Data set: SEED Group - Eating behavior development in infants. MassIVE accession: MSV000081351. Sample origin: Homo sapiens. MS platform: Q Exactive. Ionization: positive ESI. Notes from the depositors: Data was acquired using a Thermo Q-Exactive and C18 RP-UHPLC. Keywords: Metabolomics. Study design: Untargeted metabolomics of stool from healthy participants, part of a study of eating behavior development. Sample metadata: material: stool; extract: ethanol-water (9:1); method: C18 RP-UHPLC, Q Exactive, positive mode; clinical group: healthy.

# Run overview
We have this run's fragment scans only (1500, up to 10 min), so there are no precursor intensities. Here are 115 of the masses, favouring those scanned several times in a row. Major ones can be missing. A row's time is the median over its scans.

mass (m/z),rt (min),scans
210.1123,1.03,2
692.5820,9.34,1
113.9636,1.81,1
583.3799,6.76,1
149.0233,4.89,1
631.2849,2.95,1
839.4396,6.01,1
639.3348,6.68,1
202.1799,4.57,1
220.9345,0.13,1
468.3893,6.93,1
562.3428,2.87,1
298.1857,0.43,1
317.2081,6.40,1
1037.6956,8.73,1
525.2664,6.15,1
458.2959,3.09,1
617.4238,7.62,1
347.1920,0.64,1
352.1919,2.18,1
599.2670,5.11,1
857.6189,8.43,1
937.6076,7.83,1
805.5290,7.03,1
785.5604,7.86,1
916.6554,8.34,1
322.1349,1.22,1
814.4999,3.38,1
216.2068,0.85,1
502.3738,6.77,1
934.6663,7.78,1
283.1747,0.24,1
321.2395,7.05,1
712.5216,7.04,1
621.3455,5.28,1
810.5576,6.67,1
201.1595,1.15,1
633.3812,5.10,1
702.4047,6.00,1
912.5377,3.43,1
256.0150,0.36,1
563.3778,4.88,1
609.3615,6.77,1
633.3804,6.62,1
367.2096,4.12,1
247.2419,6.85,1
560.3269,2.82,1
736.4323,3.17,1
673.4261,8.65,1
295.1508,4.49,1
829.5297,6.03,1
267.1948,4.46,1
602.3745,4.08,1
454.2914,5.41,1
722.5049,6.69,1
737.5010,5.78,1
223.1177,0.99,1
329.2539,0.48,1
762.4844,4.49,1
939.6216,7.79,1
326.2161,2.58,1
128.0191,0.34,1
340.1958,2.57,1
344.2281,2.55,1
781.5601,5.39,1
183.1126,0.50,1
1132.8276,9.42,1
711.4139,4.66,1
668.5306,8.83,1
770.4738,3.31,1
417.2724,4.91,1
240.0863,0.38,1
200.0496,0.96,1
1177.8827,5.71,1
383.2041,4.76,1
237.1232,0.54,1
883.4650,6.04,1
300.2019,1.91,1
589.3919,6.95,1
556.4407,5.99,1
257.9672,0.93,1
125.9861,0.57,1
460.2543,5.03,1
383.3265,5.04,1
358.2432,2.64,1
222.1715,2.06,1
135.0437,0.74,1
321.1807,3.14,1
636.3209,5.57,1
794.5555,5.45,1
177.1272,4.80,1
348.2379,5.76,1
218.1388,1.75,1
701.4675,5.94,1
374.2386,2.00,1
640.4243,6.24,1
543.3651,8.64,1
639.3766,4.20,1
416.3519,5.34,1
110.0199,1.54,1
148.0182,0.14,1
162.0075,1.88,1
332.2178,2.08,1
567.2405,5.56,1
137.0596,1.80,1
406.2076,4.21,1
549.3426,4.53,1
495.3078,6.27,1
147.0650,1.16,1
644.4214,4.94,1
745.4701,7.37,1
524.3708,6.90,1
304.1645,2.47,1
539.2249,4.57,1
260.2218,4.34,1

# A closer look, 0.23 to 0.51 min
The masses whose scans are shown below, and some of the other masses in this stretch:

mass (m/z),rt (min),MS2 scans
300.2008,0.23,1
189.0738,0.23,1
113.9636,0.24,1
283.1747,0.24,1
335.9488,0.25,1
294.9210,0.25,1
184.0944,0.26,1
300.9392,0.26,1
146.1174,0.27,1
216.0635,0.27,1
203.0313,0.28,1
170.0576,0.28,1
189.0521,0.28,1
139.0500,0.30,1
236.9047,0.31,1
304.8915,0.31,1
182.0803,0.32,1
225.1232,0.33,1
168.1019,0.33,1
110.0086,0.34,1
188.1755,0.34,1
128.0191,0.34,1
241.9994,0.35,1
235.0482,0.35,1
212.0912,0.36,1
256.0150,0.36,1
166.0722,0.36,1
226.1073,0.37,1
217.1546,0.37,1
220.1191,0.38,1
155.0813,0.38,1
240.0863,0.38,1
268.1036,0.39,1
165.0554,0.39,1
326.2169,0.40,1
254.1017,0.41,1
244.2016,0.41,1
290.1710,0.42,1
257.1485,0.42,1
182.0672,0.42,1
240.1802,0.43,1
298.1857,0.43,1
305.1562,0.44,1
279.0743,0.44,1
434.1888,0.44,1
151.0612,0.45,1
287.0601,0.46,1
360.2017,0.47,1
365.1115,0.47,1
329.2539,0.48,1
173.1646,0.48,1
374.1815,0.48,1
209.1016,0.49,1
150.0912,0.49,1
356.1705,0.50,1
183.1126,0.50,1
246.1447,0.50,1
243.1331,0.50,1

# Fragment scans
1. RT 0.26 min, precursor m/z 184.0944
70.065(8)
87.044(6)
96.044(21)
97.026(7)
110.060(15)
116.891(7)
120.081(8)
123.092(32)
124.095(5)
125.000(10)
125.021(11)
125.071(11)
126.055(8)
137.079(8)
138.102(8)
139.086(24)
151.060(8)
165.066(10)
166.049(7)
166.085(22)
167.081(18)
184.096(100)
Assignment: Ion formula probably C7H15NNaO3+. This scan alone may not settle the call.

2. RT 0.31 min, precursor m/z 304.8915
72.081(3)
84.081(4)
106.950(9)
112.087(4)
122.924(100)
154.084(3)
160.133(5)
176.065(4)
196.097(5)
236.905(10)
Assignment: Likely inorganic or metal-containing ion.

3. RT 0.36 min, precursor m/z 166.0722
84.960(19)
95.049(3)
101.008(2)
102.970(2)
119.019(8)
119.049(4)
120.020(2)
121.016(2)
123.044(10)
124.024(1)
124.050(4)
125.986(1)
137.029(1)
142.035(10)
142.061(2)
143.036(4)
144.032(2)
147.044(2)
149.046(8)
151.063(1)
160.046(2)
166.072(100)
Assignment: Likely formula C6H7N5O ([M+H]+, ion C6H8N5O+).

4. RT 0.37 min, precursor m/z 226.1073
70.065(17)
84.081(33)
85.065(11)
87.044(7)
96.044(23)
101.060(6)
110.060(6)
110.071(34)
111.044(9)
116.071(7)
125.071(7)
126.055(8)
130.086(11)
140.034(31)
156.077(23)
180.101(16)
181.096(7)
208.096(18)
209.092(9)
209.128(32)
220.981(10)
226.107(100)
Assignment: Likely formula C11H15NO4 ([M+H]+, ion C11H16NO4+).
Peak assignments:
  226.107 precursor
  208.096 C11H14NO3+ (loss of H2O)
  140.034 C6H6NO3+ (loss of C5H10O)
  130.086 C6H12NO2+ (loss of C5H4O2)
  126.055 C6H8NO2+
  116.071 C5H10NO2+
  111.044 C6H7O2+
  110.060 C6H8NO+
  101.060 C5H9O2+
  96.044 C5H6NO+
  87.044 C4H7O2+
  85.065 C5H9O+
  84.081 C5H10N+
  70.065 C4H8N+

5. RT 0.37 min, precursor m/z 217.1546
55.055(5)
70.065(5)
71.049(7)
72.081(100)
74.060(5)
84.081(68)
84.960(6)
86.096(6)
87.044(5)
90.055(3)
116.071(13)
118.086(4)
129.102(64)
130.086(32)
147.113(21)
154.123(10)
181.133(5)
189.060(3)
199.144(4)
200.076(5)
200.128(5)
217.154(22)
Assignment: Tentatively Lys-C4:0, CCCC(=O)NC(CCCCN)C(=O)O (C10H20N2O3, [M+H]+).
Peak assignments:
  217.154 precursor
  200.128 C10H18NO3+ (loss of NH3)
  199.144 C10H19N2O2+ (loss of H2O)
  181.133 C10H17N2O+ (loss of 2 H2O)
  154.123 C9H16NO+ (loss of CH5NO2)
  147.113 C6H15N2O2+ (loss of C4H6O)
  130.086 C6H12NO2+ (loss of C4H9NO)
  129.102 C6H13N2O+ (loss of C4H8O2)
  116.071 C5H10NO2+
  87.044 C4H7O2+
  86.096 C5H12N+
  84.081 C5H10N+
  74.060 C3H8NO+
  72.081 C4H10N+
  71.049 C4H7O+
  70.065 C4H8N+
  55.055 C4H7+
Ranked candidates for C10H20N2O3 [M+H]+:
  55% Lys-C4:0, CCCC(=O)NC(CCCCN)C(=O)O
  4% C4:0 N-Acyl Lysine, CCCC(=O)NCCCCC(N)C(=O)O
  41% other

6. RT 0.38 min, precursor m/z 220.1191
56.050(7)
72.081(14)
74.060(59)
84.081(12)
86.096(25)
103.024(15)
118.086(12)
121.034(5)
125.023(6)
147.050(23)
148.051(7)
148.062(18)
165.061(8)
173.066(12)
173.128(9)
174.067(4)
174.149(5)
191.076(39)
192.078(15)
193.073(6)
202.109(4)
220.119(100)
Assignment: Likely formula C9H17NO5 ([M+H]+, ion C9H18NO5+).

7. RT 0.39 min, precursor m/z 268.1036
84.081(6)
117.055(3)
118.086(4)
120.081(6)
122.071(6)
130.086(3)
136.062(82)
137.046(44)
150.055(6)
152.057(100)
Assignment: Likely Adenosine, Nc1ncnc2c1ncn2C1OC(CO)C(O)C1O (C10H13N5O4, [M+H]+). Likely class: Purine nucleosides.
Peak assignments:
  152.057 C5H6N5O+
  150.055 C8H8NO2+
  137.046 C5H5N4O+
  136.062 C5H6N5+ protonated adenine
  122.071 C6H8N3+
  120.081 C8H10N+
  84.081 C5H10N+
Ranked candidates for C10H13N5O4 [M+H]+:
  76% Adenosine, Nc1ncnc2c1ncn2C1OC(CO)C(O)C1O
  24% other

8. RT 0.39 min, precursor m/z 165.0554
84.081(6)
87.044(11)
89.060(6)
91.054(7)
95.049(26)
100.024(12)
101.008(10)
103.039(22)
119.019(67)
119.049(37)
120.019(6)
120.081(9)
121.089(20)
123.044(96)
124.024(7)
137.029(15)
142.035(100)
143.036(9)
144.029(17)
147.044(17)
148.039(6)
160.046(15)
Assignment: Ion formula C9H9O3+; adduct and structure open. This scan alone may not settle the call.

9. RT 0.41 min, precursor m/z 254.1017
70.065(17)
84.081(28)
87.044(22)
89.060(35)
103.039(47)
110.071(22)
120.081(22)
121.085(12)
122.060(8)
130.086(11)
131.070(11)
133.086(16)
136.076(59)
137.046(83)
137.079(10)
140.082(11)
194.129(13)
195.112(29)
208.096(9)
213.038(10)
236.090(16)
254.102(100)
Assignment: Ion formula probably C12H16NO5+. This scan alone may not settle the call.
Peak assignments:
  254.102 precursor
  208.096 C11H14NO3+ (loss of CH2O2)
  136.076 C8H10NO+
  131.070 C6H11O3+
  130.086 C6H12NO2+
  122.060 C7H8NO+
  120.081 C8H10N+
  103.039 C4H7O3+
  89.060 C4H9O2+
  87.044 C4H7O2+
  84.081 C5H10N+
  70.065 C4H8N+

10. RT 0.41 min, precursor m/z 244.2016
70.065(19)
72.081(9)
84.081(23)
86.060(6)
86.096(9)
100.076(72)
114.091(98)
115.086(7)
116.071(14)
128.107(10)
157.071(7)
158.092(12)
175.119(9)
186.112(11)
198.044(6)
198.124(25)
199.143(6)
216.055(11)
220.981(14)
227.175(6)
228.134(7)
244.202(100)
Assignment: Ion formula probably C12H26N3O2+.
Peak assignments:
  244.202 precursor
  227.175 C12H23N2O2+ (loss of NH3)
  199.143 C10H19N2O2+ (loss of C2H7N)
  158.092 C6H12N3O2+ (loss of C6H14)
  128.107 C7H14NO+
  116.071 C5H10NO2+
  115.086 C5H11N2O+
  114.091 C6H12NO+
  100.076 C5H10NO+
  86.096 C5H12N+
  86.060 C4H8NO+
  84.081 C5H10N+
  72.081 C4H10N+
  70.065 C4H8N+

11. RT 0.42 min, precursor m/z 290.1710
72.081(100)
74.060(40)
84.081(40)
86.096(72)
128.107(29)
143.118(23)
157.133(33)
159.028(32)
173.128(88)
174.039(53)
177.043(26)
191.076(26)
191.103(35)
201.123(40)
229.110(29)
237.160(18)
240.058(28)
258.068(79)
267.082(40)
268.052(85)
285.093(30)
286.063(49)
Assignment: Likely formula C12H23N3O5 ([M+H]+, ion C12H24N3O5+). This scan alone may not settle the call.
Peak assignments:
  201.123 C9H17N2O3+ (loss of C3H7NO2)
  191.103 C7H15N2O4+ (loss of C5H9NO)
  173.128 C8H17N2O2+
  159.028 C4H5N3O4+•
  157.133 C8H17N2O+
  143.118 C7H15N2O+
  128.107 C7H14NO+
  86.096 C5H12N+
  84.081 C5H10N+
  74.060 C3H8NO+
  72.081 C4H10N+
Ranked candidates for C12H23N3O5 [M+H]+:
  14% Leu-Ala-Ser, CC(C)CC(N)C(=O)NC(C)C(=O)NC(CO)C(=O)O
  86% other

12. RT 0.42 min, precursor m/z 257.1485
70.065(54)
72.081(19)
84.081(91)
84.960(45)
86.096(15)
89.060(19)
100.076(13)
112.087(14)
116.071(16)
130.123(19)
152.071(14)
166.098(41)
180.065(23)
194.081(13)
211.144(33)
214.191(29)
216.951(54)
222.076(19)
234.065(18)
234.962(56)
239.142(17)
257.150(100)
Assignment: Ion formula probably C12H21N2O4+.
Peak assignments:
  257.150 precursor
  211.144 C11H19N2O2+ (loss of CH2O2)
  194.081 C10H12NO3+
  180.065 C9H10NO3+
  152.071 C8H10NO2+
  130.123 C7H16NO+
  116.071 C5H10NO2+
  100.076 C5H10NO+
  89.060 C4H9O2+
  86.096 C5H12N+
  84.081 C5H10N+
  72.081 C4H10N+
  70.065 C4H8N+

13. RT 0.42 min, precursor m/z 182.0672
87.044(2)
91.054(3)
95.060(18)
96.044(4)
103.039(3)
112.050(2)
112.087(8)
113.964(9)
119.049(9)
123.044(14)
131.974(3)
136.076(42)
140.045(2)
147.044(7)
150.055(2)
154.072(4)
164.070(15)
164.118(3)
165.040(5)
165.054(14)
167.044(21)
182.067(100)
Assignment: Likely formula C6H7N5O2 ([M+H]+, ion C6H8N5O2+).

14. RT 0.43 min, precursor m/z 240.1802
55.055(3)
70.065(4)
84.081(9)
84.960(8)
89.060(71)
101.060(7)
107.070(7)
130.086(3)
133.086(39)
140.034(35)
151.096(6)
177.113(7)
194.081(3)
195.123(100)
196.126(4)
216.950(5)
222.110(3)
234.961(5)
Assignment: Tentatively 3,6,9,12-Tetraoxatetradecan-1-ol, CCOCCOCCOCCOCCO (C10H22O5, [M+NH4]+). Likely class: Organooxygen compounds.
Peak assignments:
  195.123 C8H19O5+ (loss of C2H7N)
  177.113 C8H17O4+
  151.096 C6H15O4+ (loss of C4H11NO)
  107.070 C4H11O3+
  101.060 C5H9O2+
  89.060 C4H9O2+
Ranked candidates for C10H22O5 [M+NH4]+:
  70% 3,6,9,12-Tetraoxatetradecan-1-ol, CCOCCOCCOCCOCCO
  30% other

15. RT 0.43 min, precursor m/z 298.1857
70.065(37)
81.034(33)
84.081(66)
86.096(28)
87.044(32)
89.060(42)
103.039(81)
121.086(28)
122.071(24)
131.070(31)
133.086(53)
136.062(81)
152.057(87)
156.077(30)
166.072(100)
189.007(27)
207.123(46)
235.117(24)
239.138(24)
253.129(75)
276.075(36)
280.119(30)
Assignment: Ion formula probably C12H28NO7+. This scan alone may not settle the call.
Peak assignments:
  253.129 C10H21O7+ (loss of C2H7N)
  235.117 C10H19O6+
  207.123 C9H19O5+ (loss of C3H9NO2)
  131.070 C6H11O3+
  121.086 C5H13O3+
  103.039 C4H7O3+
  89.060 C4H9O2+
  87.044 C4H7O2+
  81.034 C5H5O+

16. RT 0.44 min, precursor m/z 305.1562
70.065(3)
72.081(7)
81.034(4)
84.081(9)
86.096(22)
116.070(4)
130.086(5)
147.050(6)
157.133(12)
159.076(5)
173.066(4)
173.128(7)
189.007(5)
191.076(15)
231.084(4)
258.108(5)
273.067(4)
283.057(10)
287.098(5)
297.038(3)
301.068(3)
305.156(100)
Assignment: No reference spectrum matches. Formula: undetermined. Small ions: 116.070 C5H10NO2+, 86.096 C5H12N+, 84.081 C5H10N+, 81.034 C5H5O+, 72.081 C4H10N+, 70.065 C4H8N+.

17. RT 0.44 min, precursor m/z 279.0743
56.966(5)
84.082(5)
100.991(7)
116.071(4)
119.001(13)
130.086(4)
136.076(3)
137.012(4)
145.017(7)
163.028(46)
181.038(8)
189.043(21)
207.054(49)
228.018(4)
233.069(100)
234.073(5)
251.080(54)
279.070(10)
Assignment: Likely metal adduct ion.

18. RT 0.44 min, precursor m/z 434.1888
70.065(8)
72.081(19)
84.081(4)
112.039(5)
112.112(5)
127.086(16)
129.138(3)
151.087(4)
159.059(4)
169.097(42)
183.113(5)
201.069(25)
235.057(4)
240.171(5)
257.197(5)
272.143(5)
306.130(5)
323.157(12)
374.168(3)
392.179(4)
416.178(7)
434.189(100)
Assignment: Likely formula C17H31N5O4S2 ([M+H]+, ion C17H32N5O4S2+). Likely class: Carboxylic acids and derivatives.
Peak assignments:
  434.189 precursor
  416.178 C17H30N5O3S2+ (loss of H2O)
  392.179 C15H30N5O3S2+ (loss of C2H2O)
  374.168 C15H28N5O2S2+ (loss of C2H4O2)
  323.157 C12H27N4O2S2+
  306.130 C12H24N3O2S2+
  272.143 C12H22N3O2S+
  257.197 C12H25N4O2+
  240.171 C12H22N3O2+
  183.113 C9H15N2O2+
  169.097 C8H13N2O2+
  159.059 C6H11N2OS+
  151.087 C8H11N2O+
  129.138 C7H17N2+
  127.086 C6H11N2O+
  112.112 C7H14N+
  112.039 C5H6NO2+
  84.081 C5H10N+
  72.081 C4H10N+
  70.065 C4H8N+

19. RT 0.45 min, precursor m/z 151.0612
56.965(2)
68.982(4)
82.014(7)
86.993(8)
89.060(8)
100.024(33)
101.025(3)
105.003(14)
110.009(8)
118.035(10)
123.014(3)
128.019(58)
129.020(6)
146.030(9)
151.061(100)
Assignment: Ion formula probably C6H7N4O+. The call may need more than this one scan.

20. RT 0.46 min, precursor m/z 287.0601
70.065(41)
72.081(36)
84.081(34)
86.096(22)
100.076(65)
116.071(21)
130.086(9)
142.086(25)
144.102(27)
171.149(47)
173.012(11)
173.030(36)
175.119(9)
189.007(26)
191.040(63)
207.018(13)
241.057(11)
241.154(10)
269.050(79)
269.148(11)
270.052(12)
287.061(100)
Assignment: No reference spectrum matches. Candidate ion formulas, none certain: C12H16ClN2O2S+, score 0.12. Losses from the precursor: H2O to 269.050. Small ions: 86.096 C5H12N+, 84.081 C5H10N+, 72.081 C4H10N+, 70.065 C4H8N+.

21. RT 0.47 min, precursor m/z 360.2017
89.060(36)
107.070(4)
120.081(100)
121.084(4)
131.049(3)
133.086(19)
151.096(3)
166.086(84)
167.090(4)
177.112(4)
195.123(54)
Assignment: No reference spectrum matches. Candidate ion formulas, none certain: C17H30NO7+, score 0.87. If C17H30NO7+: assigned product ions: 195.123 C8H19O5+, 177.112 C8H17O4+, 166.086 C9H12NO2+, 89.060 C4H9O2+.

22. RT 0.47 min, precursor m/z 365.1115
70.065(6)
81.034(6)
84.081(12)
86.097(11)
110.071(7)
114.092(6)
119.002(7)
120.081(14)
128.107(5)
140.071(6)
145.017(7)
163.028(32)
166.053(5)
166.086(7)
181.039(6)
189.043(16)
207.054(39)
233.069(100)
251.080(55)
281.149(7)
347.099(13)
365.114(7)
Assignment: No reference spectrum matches. Candidate ion formulas, none certain: C12H21N4O7S+, score 0.23. Losses from the precursor: C5H8O4 to 233.069. Small ions: 140.071 C7H10NO2+, 120.081 C8H10N+, 114.092 C6H12NO+, 110.071 C5H8N3+, 86.097 C5H12N+, 84.081 C5H10N+, 81.034 C5H5O+, 70.065 C4H8N+.

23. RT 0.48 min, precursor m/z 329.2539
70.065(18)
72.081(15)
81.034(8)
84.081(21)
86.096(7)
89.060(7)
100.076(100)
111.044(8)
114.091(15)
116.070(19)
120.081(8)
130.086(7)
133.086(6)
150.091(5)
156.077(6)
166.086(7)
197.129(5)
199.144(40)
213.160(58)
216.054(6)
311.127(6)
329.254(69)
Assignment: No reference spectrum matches. Candidate ion formulas, none certain: C16H33N4O3+, score 0.58. Top candidate: [M+H]+ of C16H32N4O3. If C16H33N4O3+: assigned ions: 213.160 C11H21N2O2+, 199.144 C10H19N2O2+, 197.129 C10H17N2O2+, 166.086 C9H12NO2+, 156.077 C6H10N3O2+, 150.091 C9H12NO+, 130.086 C6H12NO2+, 120.081 C8H10N+, 116.070 C5H10NO2+, 114.091 C6H12NO+, 111.044 C6H7O2+, 100.076 C5H10NO+, 86.096 C5H12N+, 84.081 C5H10N+, 81.034 C5H5O+, 72.081 C4H10N+, 70.065 C4H8N+.

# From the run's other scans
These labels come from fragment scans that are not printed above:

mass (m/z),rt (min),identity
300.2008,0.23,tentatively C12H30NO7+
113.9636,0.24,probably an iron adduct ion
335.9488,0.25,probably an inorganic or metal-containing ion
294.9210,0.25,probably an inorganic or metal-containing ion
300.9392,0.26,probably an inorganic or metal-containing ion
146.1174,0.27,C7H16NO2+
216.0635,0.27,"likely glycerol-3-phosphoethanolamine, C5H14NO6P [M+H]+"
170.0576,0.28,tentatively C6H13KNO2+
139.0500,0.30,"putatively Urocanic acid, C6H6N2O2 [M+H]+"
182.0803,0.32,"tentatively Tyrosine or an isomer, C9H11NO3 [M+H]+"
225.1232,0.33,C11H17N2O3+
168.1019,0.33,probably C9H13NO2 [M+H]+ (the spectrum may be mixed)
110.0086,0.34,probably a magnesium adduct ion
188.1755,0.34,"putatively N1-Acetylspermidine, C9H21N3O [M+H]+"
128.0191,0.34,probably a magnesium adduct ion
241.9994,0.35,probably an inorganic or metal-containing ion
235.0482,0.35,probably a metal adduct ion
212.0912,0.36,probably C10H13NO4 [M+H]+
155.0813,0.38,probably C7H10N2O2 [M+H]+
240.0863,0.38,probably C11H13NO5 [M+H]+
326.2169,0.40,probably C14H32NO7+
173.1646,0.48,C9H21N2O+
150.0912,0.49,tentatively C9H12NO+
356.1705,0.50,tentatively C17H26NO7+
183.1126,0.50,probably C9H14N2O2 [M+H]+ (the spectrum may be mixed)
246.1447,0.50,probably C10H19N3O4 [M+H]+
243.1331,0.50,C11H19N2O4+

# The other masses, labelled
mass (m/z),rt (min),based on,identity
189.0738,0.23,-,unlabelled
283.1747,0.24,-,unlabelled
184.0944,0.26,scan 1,tentatively C7H15NNaO3+
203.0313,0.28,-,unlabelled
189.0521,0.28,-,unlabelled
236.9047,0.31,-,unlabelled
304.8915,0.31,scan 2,probably an inorganic or metal-containing ion
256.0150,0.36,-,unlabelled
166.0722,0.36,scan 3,probably C6H7N5O [M+H]+
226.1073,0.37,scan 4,probably C11H15NO4 [M+H]+
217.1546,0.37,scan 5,"tentatively Lys-C4:0, C10H20N2O3 [M+H]+"
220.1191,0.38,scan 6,probably C9H17NO5 [M+H]+
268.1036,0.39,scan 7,"likely Adenosine, C10H13N5O4 [M+H]+"
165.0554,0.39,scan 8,probably C9H9O3+
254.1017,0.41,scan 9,tentatively C12H16NO5+
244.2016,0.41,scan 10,tentatively C12H26N3O2+
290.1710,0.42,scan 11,probably C12H23N3O5 [M+H]+
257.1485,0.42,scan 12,tentatively C12H21N2O4+
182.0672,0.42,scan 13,probably C6H7N5O2 [M+H]+
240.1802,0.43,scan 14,"tentatively 3,6,9,12-Tetraoxatetradecan-1-ol, C10H22O5 [M+NH4]+, usually a lab contaminant"
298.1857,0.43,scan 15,tentatively C12H28NO7+
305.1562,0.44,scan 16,unlabelled
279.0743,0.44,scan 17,probably a metal adduct ion
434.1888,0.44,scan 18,probably C17H31N5O4S2 [M+H]+
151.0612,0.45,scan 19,tentatively C6H7N4O+
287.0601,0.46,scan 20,unlabelled
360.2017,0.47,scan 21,unlabelled
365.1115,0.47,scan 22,unlabelled
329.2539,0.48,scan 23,unlabelled
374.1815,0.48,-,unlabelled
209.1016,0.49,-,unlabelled